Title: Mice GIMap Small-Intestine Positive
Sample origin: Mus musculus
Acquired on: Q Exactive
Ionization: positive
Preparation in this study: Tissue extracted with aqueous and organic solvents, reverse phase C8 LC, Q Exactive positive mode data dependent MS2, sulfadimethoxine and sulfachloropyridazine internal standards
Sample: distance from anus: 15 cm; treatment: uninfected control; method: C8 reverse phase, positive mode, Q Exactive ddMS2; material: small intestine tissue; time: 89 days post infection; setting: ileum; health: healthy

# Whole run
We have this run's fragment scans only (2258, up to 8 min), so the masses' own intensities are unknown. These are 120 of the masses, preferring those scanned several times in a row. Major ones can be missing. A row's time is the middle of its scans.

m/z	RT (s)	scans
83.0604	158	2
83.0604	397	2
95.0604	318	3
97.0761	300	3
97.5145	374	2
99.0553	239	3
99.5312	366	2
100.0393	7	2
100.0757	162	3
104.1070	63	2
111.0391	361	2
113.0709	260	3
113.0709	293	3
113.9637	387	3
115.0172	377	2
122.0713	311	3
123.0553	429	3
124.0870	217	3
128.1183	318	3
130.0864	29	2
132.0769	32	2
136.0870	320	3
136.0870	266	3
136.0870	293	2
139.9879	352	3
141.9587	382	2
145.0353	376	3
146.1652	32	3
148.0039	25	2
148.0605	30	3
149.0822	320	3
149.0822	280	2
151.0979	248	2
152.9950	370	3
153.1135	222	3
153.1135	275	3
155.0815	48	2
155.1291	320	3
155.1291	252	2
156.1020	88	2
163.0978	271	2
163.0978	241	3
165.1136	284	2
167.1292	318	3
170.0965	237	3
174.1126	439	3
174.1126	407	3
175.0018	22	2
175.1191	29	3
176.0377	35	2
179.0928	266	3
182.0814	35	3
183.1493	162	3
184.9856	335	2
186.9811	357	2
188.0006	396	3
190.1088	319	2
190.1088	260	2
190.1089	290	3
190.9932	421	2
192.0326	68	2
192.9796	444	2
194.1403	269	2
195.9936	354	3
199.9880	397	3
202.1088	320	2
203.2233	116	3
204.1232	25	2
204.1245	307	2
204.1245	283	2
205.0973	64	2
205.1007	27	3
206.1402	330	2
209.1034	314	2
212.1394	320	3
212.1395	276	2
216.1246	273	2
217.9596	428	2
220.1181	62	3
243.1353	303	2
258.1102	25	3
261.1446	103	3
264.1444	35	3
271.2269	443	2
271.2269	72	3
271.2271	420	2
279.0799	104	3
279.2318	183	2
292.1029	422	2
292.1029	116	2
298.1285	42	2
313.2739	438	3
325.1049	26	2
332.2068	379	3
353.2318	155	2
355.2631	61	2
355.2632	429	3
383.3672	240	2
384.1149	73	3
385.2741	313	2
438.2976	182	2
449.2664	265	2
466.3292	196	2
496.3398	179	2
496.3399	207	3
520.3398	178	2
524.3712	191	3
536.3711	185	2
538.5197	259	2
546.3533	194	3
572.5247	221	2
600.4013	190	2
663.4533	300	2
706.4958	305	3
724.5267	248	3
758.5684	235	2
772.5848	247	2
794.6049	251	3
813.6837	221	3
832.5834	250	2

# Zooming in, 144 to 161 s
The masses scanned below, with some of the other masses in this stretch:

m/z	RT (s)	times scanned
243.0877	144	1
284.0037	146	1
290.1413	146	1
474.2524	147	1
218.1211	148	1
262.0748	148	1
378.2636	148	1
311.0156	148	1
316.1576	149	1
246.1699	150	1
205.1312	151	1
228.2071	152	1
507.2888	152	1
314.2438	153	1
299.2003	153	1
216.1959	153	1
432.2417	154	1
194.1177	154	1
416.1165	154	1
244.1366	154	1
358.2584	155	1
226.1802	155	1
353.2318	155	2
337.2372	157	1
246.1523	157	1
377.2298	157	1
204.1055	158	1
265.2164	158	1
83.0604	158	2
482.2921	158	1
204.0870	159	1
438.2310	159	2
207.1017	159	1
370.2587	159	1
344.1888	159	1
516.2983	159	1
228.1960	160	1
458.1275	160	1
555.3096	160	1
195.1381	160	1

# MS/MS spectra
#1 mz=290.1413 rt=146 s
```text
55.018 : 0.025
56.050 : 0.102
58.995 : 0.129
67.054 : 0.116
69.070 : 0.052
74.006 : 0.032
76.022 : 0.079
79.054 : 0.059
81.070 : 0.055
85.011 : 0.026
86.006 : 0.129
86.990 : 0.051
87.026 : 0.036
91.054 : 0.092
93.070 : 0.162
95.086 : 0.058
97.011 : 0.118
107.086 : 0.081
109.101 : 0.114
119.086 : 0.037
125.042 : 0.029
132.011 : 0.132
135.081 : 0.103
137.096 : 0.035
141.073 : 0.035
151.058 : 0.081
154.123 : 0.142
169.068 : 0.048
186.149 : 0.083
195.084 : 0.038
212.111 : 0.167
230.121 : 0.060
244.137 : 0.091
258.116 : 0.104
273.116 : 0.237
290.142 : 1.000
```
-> C13H24NO4S+; most likely C13H23NO4S as [M+H]+. No structure assigned. (p = 0.99). Class: Carboxylic acids and derivatives.
Assigned peaks: 290.142 C13H24NO4S+ precursor | 273.116 C13H21O4S+ (loss of NH3) | 258.116 C12H20NO3S+ (loss of CH4O) | 244.137 C12H22NO2S+ (loss of CH2O2) | 230.121 C11H20NO2S+ (loss of C2H4O2) | 212.111 C11H18NOS+ (loss of C2H6O3) | 195.084 C11H15OS+ | 186.149 C10H20NO2+ | 169.068 C9H13OS+ | 154.123 C9H16NO+ | 151.058 C9H11S+ | 141.073 C8H13S+ | 137.096 C9H13O+ | 135.081 C9H11O+ | 132.011 C4H6NO2S+ | 125.042 C7H9S+ | 119.086 C9H11+ | 109.101 C8H13+ | 107.086 C8H11+ | 97.011 C5H5S+ | 95.086 C7H11+ | 93.070 C7H9+ | 91.054 C7H7+ | 87.026 C4H7S+ | 86.990 C3H3OS+ | 86.006 C3H4NS+ | 85.011 C4H5S+ | 81.070 C6H9+ | 79.054 C6H7+ | 76.022 C2H6NS+ | 74.006 C2H4NS+ | 69.070 C5H9+ | 67.054 C5H7+ | 58.995 C2H3S+ | 56.050 C3H6N+ | 55.018 C3H3O+
Candidates for C13H23NO4S [M+H]+, with the chance of each: 0.19 COC(=O)CCCCCCCC1NC(C(=O)O)CS1 (in silico) | 0.81 other

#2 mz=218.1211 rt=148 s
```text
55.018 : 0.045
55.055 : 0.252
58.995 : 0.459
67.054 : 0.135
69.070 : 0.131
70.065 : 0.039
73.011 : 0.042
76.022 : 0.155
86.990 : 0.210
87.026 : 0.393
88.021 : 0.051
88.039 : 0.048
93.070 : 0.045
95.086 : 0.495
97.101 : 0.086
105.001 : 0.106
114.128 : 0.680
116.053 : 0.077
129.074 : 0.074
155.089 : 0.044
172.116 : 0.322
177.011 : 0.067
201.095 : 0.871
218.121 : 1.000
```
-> C10H20NO2S+; most likely C10H19NO2S as [M+H]+. No structure assigned. (p = 1.00). Class: Carboxylic acids and derivatives.
Assigned peaks: 218.121 C10H20NO2S+ precursor | 201.095 C10H17O2S+ (loss of NH3) | 172.116 C9H18NS+ (loss of CH2O2) | 155.089 C9H15S+ (loss of CH5NO2) | 129.074 C7H13S+ (loss of C3H7NO2) | 116.053 C5H10NS+ | 114.128 C7H16N+ | 105.001 C3H5O2S+ | 97.101 C7H13+ | 95.086 C7H11+ | 93.070 C7H9+ | 88.039 C3H6NO2+ | 88.021 C3H6NS+ | 87.026 C4H7S+ | 86.990 C3H3OS+ | 76.022 C2H6NS+ | 73.011 C3H5S+ | 70.065 C4H8N+ | 69.070 C5H9+ | 67.054 C5H7+ | 58.995 C2H3S+ | 55.055 C4H7+ | 55.018 C3H3O+
Candidates for C10H19NO2S [M+H]+, with the chance of each: 0.38 2-hexyl-1,3-thiazolidine-4-carboxylic acid, CCCCCCC1NC(C(=O)O)CS1 | 0.62 other

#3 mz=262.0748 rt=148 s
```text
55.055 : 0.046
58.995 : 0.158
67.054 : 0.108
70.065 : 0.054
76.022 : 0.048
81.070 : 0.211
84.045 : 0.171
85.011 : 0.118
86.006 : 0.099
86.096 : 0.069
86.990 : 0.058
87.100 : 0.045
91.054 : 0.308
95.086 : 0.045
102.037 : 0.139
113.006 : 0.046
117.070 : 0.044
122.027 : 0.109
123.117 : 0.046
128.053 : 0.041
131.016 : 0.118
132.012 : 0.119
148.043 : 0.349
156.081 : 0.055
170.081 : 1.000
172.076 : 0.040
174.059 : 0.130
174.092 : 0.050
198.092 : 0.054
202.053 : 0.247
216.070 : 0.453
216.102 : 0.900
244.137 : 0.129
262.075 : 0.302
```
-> Ion formula C10H16NO5S+; adduct and structure open. (p = 0.92). Class: Carboxylic acids and derivatives. This scan alone may not settle the call.
Assigned peaks: 262.075 C10H16NO5S+ precursor | 216.070 C9H14NO3S+ (loss of CH2O2) | 202.053 C8H12NO3S+ (loss of C2H4O2) | 174.059 C7H12NO2S+ (loss of C3H4O3) | 170.081 C8H12NO3+ (loss of C2H4O2S) | 148.043 C5H10NO2S+ | 132.012 C4H6NO2S+ | 131.016 C5H7O2S+ | 128.053 C6H10NS+ | 123.117 C9H15+ | 122.027 C3H8NO2S+ | 117.070 C9H9+ | 113.006 C5H5OS+ | 102.037 C4H8NS+ | 95.086 C7H11+ | 91.054 C7H7+ | 86.990 C3H3OS+ | 86.096 C5H12N+ | 86.006 C3H4NS+ | 85.011 C4H5S+ | 84.045 C4H6NO+ | 81.070 C6H9+ | 76.022 C2H6NS+ | 70.065 C4H8N+ | 67.054 C5H7+ | 58.995 C2H3S+ | 55.055 C4H7+

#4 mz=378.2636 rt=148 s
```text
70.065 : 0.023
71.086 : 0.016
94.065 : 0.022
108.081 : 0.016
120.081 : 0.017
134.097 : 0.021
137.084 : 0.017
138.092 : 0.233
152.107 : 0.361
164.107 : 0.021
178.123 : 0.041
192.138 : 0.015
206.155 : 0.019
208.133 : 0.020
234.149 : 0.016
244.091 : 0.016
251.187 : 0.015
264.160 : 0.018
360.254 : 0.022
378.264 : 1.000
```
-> The ion is best explained as C22H36NO4+.
Assigned peaks: 378.264 C22H36NO4+ precursor | 360.254 C22H34NO3+ (loss of H2O) | 264.160 C15H22NO3+ | 234.149 C14H20NO2+ | 208.133 C12H18NO2+ | 206.155 C13H20NO+ | 192.138 C12H18NO+ | 178.123 C11H16NO+ | 164.107 C10H14NO+ | 152.107 C9H14NO+ | 138.092 C8H12NO+ | 134.097 C9H12N+ | 120.081 C8H10N+ | 108.081 C7H10N+ | 94.065 C6H8N+ | 71.086 C5H11+ | 70.065 C4H8N+

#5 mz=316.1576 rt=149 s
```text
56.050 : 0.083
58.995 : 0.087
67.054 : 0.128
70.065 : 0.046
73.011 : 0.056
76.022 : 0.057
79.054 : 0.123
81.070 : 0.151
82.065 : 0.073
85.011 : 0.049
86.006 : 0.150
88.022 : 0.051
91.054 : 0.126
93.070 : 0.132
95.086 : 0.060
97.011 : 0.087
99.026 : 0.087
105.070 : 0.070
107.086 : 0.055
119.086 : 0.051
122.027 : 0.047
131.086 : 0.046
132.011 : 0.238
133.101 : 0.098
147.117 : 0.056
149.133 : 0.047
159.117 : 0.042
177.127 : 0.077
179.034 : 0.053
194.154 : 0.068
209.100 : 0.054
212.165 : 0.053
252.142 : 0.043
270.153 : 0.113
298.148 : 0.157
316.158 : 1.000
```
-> C15H26NO4S+; most likely C15H25NO4S as [M+H]+. No structure assigned. (p = 0.78). Class: Carboxylic acids and derivatives.
Assigned peaks: 316.158 C15H26NO4S+ precursor | 298.148 C15H24NO3S+ (loss of H2O) | 270.153 C14H24NO2S+ (loss of CH2O2) | 252.142 C14H22NOS+ (loss of CH2O2 + H2O) | 212.165 C12H22NO2+ | 209.100 C12H17OS+ | 194.154 C12H20NO+ | 177.127 C12H17O+ | 159.117 C12H15+ | 149.133 C11H17+ | 147.117 C11H15+ | 133.101 C10H13+ | 132.011 C4H6NO2S+ | 131.086 C10H11+ | 122.027 C3H8NO2S+ | 119.086 C9H11+ | 107.086 C8H11+ | 105.070 C8H9+ | 99.026 C5H7S+ | 97.011 C5H5S+ | 95.086 C7H11+ | 93.070 C7H9+ | 91.054 C7H7+ | 88.022 C3H6NS+ | 86.006 C3H4NS+ | 85.011 C4H5S+ | 82.065 C5H8N+ | 81.070 C6H9+ | 79.054 C6H7+ | 76.022 C2H6NS+ | 73.011 C3H5S+ | 70.065 C4H8N+ | 67.054 C5H7+ | 58.995 C2H3S+ | 56.050 C3H6N+
Candidates for C15H25NO4S [M+H]+, with the chance of each: 0.11 O=C(O)CCCCCCC=CCCC1NC(C(=O)O)CS1 (in silico) | 0.89 other

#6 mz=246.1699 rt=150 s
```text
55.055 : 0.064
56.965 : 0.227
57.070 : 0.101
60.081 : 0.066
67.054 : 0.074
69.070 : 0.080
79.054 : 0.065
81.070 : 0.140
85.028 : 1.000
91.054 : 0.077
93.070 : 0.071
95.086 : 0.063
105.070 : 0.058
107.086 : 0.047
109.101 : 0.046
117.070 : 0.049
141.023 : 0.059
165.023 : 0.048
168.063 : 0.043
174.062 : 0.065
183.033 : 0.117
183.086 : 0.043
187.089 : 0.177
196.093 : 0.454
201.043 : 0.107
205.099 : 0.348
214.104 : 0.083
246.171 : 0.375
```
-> Ion formula C12H24NO4+; adduct and structure open.

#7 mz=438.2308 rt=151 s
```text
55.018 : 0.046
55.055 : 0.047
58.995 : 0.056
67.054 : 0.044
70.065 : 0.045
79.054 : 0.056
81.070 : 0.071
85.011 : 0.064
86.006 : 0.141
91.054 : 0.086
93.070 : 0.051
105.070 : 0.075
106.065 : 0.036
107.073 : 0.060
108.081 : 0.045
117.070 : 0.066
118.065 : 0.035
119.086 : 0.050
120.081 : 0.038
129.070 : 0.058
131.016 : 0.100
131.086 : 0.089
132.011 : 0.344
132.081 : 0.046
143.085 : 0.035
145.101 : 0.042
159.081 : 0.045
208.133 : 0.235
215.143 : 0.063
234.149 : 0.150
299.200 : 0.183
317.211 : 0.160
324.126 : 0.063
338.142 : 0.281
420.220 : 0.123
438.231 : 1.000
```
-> Ion formula C23H36NO5S+; adduct and structure open. (p = 0.96).
Assigned peaks: 438.231 C23H36NO5S+ precursor | 420.220 C23H34NO4S+ (loss of H2O) | 338.142 C17H24NO4S+ | 324.126 C16H22NO4S+ | 317.211 C20H29O3+ | 299.200 C20H27O2+ | 234.149 C14H20NO2+ | 215.143 C15H19O+ | 208.133 C12H18NO2+ | 159.081 C11H11O+ | 145.101 C11H13+ | 143.085 C11H11+ | 132.081 C9H10N+ | 132.011 C4H6NO2S+ | 131.086 C10H11+ | 131.016 C5H7O2S+ | 129.070 C10H9+ | 120.081 C8H10N+ | 119.086 C9H11+ | 118.065 C8H8N+ | 117.070 C9H9+ | 108.081 C7H10N+ | 107.073 C7H9N+• | 106.065 C7H8N+ | 105.070 C8H9+ | 93.070 C7H9+ | 91.054 C7H7+ | 86.006 C3H4NS+ | 85.011 C4H5S+ | 81.070 C6H9+ | 79.054 C6H7+ | 70.065 C4H8N+ | 67.054 C5H7+ | 58.995 C2H3S+ | 55.055 C4H7+ | 55.018 C3H3O+

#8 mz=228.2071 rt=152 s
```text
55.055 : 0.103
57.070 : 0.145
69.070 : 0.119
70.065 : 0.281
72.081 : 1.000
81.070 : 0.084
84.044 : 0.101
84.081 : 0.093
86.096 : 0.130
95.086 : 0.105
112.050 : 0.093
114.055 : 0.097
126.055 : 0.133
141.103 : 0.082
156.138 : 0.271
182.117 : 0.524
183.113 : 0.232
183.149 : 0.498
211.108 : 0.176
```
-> Ion formula C12H26N3O+; adduct and structure open. (p = 0.96).
Assigned peaks: 183.149 C10H19N2O+ (loss of C2H7N) | 156.138 C9H18NO+ (loss of C3H8N2) | 141.103 C7H13N2O+ (loss of C5H13N) | 95.086 C7H11+ | 86.096 C5H12N+ | 84.081 C5H10N+ | 84.044 C4H6NO+ | 81.070 C6H9+ | 72.081 C4H10N+ | 70.065 C4H8N+ | 69.070 C5H9+ | 57.070 C4H9+ | 55.055 C4H7+

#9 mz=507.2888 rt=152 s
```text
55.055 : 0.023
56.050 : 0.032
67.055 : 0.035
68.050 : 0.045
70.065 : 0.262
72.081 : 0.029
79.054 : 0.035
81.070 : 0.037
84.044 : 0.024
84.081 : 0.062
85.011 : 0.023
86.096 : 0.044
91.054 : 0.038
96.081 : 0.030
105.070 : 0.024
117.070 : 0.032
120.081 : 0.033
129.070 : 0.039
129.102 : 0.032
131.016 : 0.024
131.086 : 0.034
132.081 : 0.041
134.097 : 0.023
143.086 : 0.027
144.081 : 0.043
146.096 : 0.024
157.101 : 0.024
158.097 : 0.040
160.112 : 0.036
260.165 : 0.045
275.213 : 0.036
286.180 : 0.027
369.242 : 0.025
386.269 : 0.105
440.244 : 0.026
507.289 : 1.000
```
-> The ion is best explained as C27H43N2O5S+.
Assigned peaks: 507.289 C27H43N2O5S+ precursor | 386.269 C24H36NO3+ | 286.180 C18H24NO2+ | 275.213 C17H27N2O+ | 260.165 C16H22NO2+ | 160.112 C11H14N+ | 158.097 C11H12N+ | 157.101 C12H13+ | 146.096 C10H12N+ | 144.081 C10H10N+ | 143.086 C11H11+ | 134.097 C9H12N+ | 132.081 C9H10N+ | 131.086 C10H11+ | 131.016 C5H7O2S+ | 129.102 C6H13N2O+ | 129.070 C10H9+ | 120.081 C8H10N+ | 117.070 C9H9+ | 105.070 C8H9+ | 96.081 C6H10N+ | 91.054 C7H7+ | 86.096 C5H12N+ | 85.011 C4H5S+ | 84.081 C5H10N+ | 84.044 C4H6NO+ | 81.070 C6H9+ | 79.054 C6H7+ | 72.081 C4H10N+ | 70.065 C4H8N+ | 68.050 C4H6N+ | 67.055 C5H7+ | 56.050 C3H6N+ | 55.055 C4H7+

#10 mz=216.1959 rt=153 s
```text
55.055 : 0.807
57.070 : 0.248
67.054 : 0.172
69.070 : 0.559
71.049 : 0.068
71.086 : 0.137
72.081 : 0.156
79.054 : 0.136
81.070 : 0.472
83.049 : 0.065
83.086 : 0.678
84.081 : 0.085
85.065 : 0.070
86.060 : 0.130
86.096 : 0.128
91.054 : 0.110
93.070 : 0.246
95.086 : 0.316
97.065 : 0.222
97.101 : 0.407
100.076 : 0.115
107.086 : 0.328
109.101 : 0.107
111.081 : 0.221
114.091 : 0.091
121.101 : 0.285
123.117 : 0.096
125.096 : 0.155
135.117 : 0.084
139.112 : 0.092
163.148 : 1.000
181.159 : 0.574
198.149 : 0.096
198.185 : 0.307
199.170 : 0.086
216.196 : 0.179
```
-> Ion formula C12H26NO2+; adduct and structure open. (p = 1.00). Class: Fatty Acyls.
Assigned peaks: 216.196 C12H26NO2+ precursor | 199.170 C12H23O2+ (loss of NH3) | 198.185 C12H24NO+ (loss of H2O) | 181.159 C12H21O+ (loss of H2O + NH3) | 163.148 C12H19+ (loss of 2 H2O + NH3) | 139.112 C9H15O+ | 135.117 C10H15+ | 123.117 C9H15+ | 121.101 C9H13+ | 114.091 C6H12NO+ | 111.081 C7H11O+ | 109.101 C8H13+ | 107.086 C8H11+ | 100.076 C5H10NO+ | 97.101 C7H13+ | 97.065 C6H9O+ | 95.086 C7H11+ | 93.070 C7H9+ | 91.054 C7H7+ | 86.096 C5H12N+ | 86.060 C4H8NO+ | 85.065 C5H9O+ | 84.081 C5H10N+ | 83.086 C6H11+ | 83.049 C5H7O+ | 81.070 C6H9+ | 79.054 C6H7+ | 72.081 C4H10N+ | 71.086 C5H11+ | 71.049 C4H7O+ | 69.070 C5H9+ | 67.054 C5H7+ | 57.070 C4H9+ | 55.055 C4H7+

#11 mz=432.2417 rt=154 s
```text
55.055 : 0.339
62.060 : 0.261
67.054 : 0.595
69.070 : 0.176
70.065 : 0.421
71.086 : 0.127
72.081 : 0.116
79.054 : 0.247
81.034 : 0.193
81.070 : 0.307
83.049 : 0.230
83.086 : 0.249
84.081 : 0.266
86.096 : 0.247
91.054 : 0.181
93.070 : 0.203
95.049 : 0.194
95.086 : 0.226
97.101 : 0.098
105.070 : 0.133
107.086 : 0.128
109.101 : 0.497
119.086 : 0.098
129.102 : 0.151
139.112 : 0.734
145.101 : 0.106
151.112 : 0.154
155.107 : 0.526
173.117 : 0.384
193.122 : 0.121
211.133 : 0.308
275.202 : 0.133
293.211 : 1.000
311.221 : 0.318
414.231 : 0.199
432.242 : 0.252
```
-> Tentative composition C21H38NO6S+. Another ion of the same compound would help confirm this. (p = 0.76).
Assigned peaks: 432.242 C21H38NO6S+ precursor | 414.231 C21H36NO5S+ (loss of H2O) | 311.221 C18H31O4+ | 293.211 C18H29O3+ | 275.202 C18H27O2+ | 211.133 C12H19O3+ | 193.122 C12H17O2+ | 173.117 C9H17O3+ | 155.107 C9H15O2+ | 151.112 C10H15O+ | 145.101 C11H13+ | 139.112 C9H15O+ | 119.086 C9H11+ | 109.101 C8H13+ | 107.086 C8H11+ | 105.070 C8H9+ | 97.101 C7H13+ | 95.086 C7H11+ | 95.049 C6H7O+ | 93.070 C7H9+ | 91.054 C7H7+ | 86.096 C5H12N+ | 84.081 C5H10N+ | 83.086 C6H11+ | 83.049 C5H7O+ | 81.070 C6H9+ | 81.034 C5H5O+ | 79.054 C6H7+ | 72.081 C4H10N+ | 71.086 C5H11+ | 70.065 C4H8N+ | 69.070 C5H9+ | 67.054 C5H7+ | 62.060 C2H8NO+ | 55.055 C4H7+

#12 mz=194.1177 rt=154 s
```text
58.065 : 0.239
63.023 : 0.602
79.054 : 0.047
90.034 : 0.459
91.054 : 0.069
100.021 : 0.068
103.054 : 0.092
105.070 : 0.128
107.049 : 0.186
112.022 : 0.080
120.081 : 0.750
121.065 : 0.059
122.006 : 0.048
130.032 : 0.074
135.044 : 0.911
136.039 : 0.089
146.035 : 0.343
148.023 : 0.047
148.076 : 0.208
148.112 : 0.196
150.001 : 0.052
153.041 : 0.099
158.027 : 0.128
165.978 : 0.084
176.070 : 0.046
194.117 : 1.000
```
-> Ion formula C11H16NO2+; adduct and structure open. (p = 1.00).
Assigned peaks: 194.117 C11H16NO2+ precursor | 148.112 C10H14N+ (loss of CH2O2) | 148.076 C9H10NO+ (loss of C2H6O) | 136.039 C7H6NO2+ (loss of C4H10) | 135.044 C8H7O2+ (loss of C3H9N) | 121.065 C8H9O+ (loss of C3H7NO) | 120.081 C8H10N+ (loss of C3H6O2) | 107.049 C7H7O+ (loss of C4H9NO) | 105.070 C8H9+ (loss of C3H7NO2) | 103.054 C8H7+ (loss of C3H9NO2) | 91.054 C7H7+ | 90.034 C6H4N+ | 79.054 C6H7+ | 63.023 C5H3+ | 58.065 C3H8N+

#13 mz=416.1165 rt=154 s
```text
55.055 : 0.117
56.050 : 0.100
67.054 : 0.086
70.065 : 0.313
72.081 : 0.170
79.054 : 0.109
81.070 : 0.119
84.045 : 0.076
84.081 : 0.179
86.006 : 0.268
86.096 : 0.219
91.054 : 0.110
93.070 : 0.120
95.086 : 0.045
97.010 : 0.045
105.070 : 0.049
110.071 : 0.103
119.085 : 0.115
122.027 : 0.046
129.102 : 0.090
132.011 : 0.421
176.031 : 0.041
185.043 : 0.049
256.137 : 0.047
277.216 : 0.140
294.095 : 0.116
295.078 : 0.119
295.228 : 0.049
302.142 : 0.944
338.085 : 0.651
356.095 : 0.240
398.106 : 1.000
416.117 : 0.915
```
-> C15H23NNaO11+; most likely C15H23NO11 as [M+Na]+. No structure assigned. (p = 0.89).
Assigned peaks: 416.117 C15H23NNaO11+ precursor | 398.106 C15H21NNaO10+ (loss of H2O) | 356.095 C13H19NNaO9+ (loss of C2H4O2) | 338.085 C13H17NNaO8+ (loss of C2H6O3) | 295.078 C12H16NaO7+ | 294.095 C12H17NNaO6+ | 185.043 C6H10NaO5+ | 176.031 C7H7NNaO3+ | 119.085 C9H11+ | 105.070 C8H9+ | 95.086 C7H11+ | 93.070 C7H9+ | 91.054 C7H7+ | 86.096 C5H12N+ | 84.081 C5H10N+ | 84.045 C4H6NO+ | 81.070 C6H9+ | 79.054 C6H7+ | 72.081 C4H10N+ | 70.065 C4H8N+ | 67.054 C5H7+ | 56.050 C3H6N+ | 55.055 C4H7+
Candidates for C15H23NO11 [M+Na]+, with the chance of each: 0.11 CC(=O)NC1C(O)CC(O)(C(=O)O)OC1C(OC(C)=O)C(O)COC(C)=O | 0.08 CC(=O)NC1C(O)CC(O)(C(=O)O)OC1C(O)C(COC(C)=O)OC(C)=O | 0.07 CC(=O)NC(C(O)CC(=O)C(=O)O)C(O)C(OC(C)=O)C(O)COC(C)=O | 0.74 other

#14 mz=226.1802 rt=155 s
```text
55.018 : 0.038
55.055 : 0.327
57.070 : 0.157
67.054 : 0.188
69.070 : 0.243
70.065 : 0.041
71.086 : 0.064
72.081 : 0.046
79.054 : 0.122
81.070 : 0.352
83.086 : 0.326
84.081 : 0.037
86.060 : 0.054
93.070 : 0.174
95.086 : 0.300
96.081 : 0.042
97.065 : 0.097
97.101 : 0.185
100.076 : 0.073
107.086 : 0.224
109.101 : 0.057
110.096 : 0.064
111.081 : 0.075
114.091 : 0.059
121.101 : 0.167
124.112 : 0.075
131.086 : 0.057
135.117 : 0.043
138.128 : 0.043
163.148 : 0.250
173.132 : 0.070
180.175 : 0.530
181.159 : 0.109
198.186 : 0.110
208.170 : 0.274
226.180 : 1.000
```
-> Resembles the [M+H-H2O]+ spectrum of FA 13:1;O2 (m/z 227.1642); the precursor differs by +HN -O. Ion formula C13H24NO2+. Probably O replaced by NH (such as acid to amide); the site is not known. Treat the relationship as a lead only.
Assigned peaks: 226.180 C13H24NO2+ precursor | 181.159 C12H21O+ (loss of CH3NO) | 180.175 C12H22N+ (loss of CH2O2) | 163.148 C12H19+ (loss of CH5NO2) | 138.128 C9H16N+ (loss of C4H8O2) | 135.117 C10H15+ (loss of C3H9NO2) | 124.112 C8H14N+ | 121.101 C9H13+ | 114.091 C6H12NO+ | 111.081 C7H11O+ | 110.096 C7H12N+ | 109.101 C8H13+ | 107.086 C8H11+ | 100.076 C5H10NO+ | 97.101 C7H13+ | 97.065 C6H9O+ | 96.081 C6H10N+ | 95.086 C7H11+ | 93.070 C7H9+ | 84.081 C5H10N+ | 83.086 C6H11+ | 81.070 C6H9+ | 79.054 C6H7+ | 72.081 C4H10N+ | 71.086 C5H11+ | 70.065 C4H8N+ | 69.070 C5H9+ | 67.054 C5H7+ | 57.070 C4H9+ | 55.055 C4H7+ | 55.018 C3H3O+

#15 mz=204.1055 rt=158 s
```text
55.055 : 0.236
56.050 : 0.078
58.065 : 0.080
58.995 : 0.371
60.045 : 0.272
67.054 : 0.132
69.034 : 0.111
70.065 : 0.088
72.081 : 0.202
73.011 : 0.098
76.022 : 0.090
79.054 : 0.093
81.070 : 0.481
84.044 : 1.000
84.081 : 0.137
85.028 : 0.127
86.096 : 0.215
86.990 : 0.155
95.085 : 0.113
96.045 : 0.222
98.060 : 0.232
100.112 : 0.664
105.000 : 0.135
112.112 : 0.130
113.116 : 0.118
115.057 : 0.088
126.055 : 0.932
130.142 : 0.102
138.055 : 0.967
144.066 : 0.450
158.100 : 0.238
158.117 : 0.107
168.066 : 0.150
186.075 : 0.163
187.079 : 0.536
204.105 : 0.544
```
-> Tentatively 2-pentyl-1,3-thiazolidine-4-carboxylic acid, CCCCCC1NC(C(=O)O)CS1 (C9H17NO2S, [M+H]+). (p = 0.56). Class: Carboxylic acids and derivatives.
Assigned peaks: 204.105 C9H18NO2S+ precursor | 187.079 C9H15O2S+ (loss of NH3) | 158.117 C8H16NO2+ (loss of CH2S) | 158.100 C8H16NS+ (loss of CH2O2) | 126.055 C6H8NO2+ | 115.057 C6H11S+ (loss of C3H7NO2) | 112.112 C7H14N+ (loss of C2H4O2S) | 105.000 C3H5O2S+ (loss of C6H13N) | 100.112 C6H14N+ | 98.060 C5H8NO+ | 96.045 C5H6NO+ | 95.085 C7H11+ | 86.990 C3H3OS+ | 86.096 C5H12N+ | 85.028 C4H5O2+ | 84.081 C5H10N+ | 84.044 C4H6NO+ | 81.070 C6H9+ | 79.054 C6H7+ | 76.022 C2H6NS+ | 73.011 C3H5S+ | 72.081 C4H10N+ | 70.065 C4H8N+ | 69.034 C4H5O+ | 67.054 C5H7+ | 60.045 C2H6NO+ | 58.995 C2H3S+ | 58.065 C3H8N+ | 56.050 C3H6N+ | 55.055 C4H7+
Candidates for C9H17NO2S [M+H]+, with the chance of each: 0.56 2-pentyl-1,3-thiazolidine-4-carboxylic acid, CCCCCC1NC(C(=O)O)CS1 | 0.07 2-pentan-2-yl-1,3-thiazolidine-4-carboxylic acid, CCCC(C)C1NC(C(=O)O)CS1 | 0.37 other

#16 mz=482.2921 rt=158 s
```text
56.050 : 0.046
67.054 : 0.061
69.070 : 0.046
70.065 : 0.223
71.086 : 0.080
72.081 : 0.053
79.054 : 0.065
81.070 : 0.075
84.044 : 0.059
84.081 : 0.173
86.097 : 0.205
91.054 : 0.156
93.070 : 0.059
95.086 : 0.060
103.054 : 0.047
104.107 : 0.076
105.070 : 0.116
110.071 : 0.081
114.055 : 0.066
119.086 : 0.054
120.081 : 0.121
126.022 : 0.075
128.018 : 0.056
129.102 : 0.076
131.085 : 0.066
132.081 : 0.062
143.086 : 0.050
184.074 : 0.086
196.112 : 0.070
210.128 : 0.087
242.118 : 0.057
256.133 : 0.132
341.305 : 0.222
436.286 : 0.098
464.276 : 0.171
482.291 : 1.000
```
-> Neutral losses: CH2O2 to 436.286. Small ions: 143.086 C11H11+, 132.081 C9H10N+, 131.085 C10H11+, 129.102 C6H13N2O+, 120.081 C8H10N+, 119.086 C9H11+, 114.055 C5H8NO2+, 110.071 C5H8N3+, 105.070 C8H9+, 104.107 C5H14NO+, 103.054 C8H7+, 95.086 C7H11+, 93.070 C7H9+, 91.054 C7H7+, 86.097 C5H12N+, 84.081 C5H10N+, 84.044 C4H6NO+, 81.070 C6H9+, 79.054 C6H7+, 72.081 C4H10N+, 71.086 C5H11+, 70.065 C4H8N+, 69.070 C5H9+, 67.054 C5H7+, 56.050 C3H6N+.

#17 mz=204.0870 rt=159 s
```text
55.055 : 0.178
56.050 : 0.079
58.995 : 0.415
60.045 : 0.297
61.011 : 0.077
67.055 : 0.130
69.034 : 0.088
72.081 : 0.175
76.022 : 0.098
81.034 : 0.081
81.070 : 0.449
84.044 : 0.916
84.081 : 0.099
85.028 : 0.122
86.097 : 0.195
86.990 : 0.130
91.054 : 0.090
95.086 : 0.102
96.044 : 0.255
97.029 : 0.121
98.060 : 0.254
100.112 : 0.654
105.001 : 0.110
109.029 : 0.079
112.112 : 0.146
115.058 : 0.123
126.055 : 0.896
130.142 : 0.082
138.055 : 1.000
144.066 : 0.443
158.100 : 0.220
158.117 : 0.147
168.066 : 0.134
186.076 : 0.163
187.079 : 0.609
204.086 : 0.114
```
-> Ion formula C8H14NO5+; adduct and structure open. (p = 1.00). Class: Organooxygen compounds.
Assigned peaks: 204.086 C8H14NO5+ precursor | 186.076 C8H12NO4+ (loss of H2O) | 168.066 C8H10NO3+ (loss of 2 H2O) | 144.066 C6H10NO3+ (loss of C2H4O2) | 138.055 C7H8NO2+ | 126.055 C6H8NO2+ (loss of C2H6O3) | 109.029 C6H5O2+ | 98.060 C5H8NO+ | 97.029 C5H5O2+ | 96.044 C5H6NO+ | 95.086 C7H11+ | 91.054 C7H7+ | 86.097 C5H12N+ | 85.028 C4H5O2+ | 84.081 C5H10N+ | 84.044 C4H6NO+ | 81.070 C6H9+ | 81.034 C5H5O+ | 72.081 C4H10N+ | 69.034 C4H5O+ | 67.055 C5H7+ | 60.045 C2H6NO+ | 56.050 C3H6N+ | 55.055 C4H7+

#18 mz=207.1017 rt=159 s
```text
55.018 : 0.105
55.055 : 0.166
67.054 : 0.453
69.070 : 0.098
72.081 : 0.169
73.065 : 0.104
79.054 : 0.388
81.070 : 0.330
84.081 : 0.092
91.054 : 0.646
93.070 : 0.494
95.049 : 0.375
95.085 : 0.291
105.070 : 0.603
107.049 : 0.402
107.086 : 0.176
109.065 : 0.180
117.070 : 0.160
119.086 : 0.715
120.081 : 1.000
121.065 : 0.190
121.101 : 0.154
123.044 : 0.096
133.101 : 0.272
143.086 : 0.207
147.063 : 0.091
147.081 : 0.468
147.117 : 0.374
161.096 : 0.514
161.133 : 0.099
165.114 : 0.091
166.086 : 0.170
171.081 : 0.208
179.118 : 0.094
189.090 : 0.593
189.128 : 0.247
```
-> Neutral losses: H2O to 189.090, CH2O2 to 161.096, C2H4O2 to 147.081, C2H2O3 to 133.101. Small ions: 147.117 C11H15+, 143.086 C11H11+, 133.101 C10H13+, 123.044 C7H7O2+, 121.101 C9H13+, 121.065 C8H9O+, 119.086 C9H11+, 117.070 C9H9+, 109.065 C7H9O+, 107.086 C8H11+, 107.049 C7H7O+, 105.070 C8H9+, 95.085 C7H11+, 95.049 C6H7O+, 93.070 C7H9+, 91.054 C7H7+, 84.081 C5H10N+, 81.070 C6H9+, 79.054 C6H7+, 73.065 C4H9O+, 72.081 C4H10N+, 69.070 C5H9+, 67.054 C5H7+, 55.055 C4H7+, 55.018 C3H3O+.

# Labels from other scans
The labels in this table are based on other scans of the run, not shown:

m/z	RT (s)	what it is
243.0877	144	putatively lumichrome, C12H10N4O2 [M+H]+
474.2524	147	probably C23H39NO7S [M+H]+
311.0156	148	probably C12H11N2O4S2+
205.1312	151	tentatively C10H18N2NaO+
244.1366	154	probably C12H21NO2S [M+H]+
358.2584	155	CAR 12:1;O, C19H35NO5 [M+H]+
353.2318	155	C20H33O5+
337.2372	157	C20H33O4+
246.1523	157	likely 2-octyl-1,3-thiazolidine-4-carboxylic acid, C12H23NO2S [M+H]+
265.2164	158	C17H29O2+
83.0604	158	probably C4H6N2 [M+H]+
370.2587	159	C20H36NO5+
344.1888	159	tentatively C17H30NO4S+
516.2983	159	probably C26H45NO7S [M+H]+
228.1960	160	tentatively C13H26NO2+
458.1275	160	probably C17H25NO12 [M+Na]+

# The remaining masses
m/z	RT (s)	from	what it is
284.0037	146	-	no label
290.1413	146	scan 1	probably C13H23NO4S [M+H]+
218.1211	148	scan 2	probably C10H19NO2S [M+H]+
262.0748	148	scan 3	probably C10H16NO5S+
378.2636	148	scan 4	C22H36NO4+
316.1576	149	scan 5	probably C15H25NO4S [M+H]+
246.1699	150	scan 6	probably C12H24NO4+
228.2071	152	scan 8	C12H26N3O+
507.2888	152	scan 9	C27H43N2O5S+
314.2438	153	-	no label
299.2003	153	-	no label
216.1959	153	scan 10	C12H26NO2+
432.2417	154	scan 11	tentatively C21H38NO6S+
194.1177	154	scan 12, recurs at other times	C11H16NO2+ (perhaps background, or a peak's tail)
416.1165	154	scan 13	probably C15H23NO11 [M+Na]+
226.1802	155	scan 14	C13H24NO2+
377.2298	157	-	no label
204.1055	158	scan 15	tentatively 2-pentyl-1,3-thiazolidine-4-carboxylic acid, C9H17NO2S [M+H]+
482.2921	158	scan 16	no label
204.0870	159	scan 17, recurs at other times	C8H14NO5+ (perhaps background, or a peak's tail)
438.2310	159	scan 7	C23H36NO5S+
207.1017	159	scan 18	no label
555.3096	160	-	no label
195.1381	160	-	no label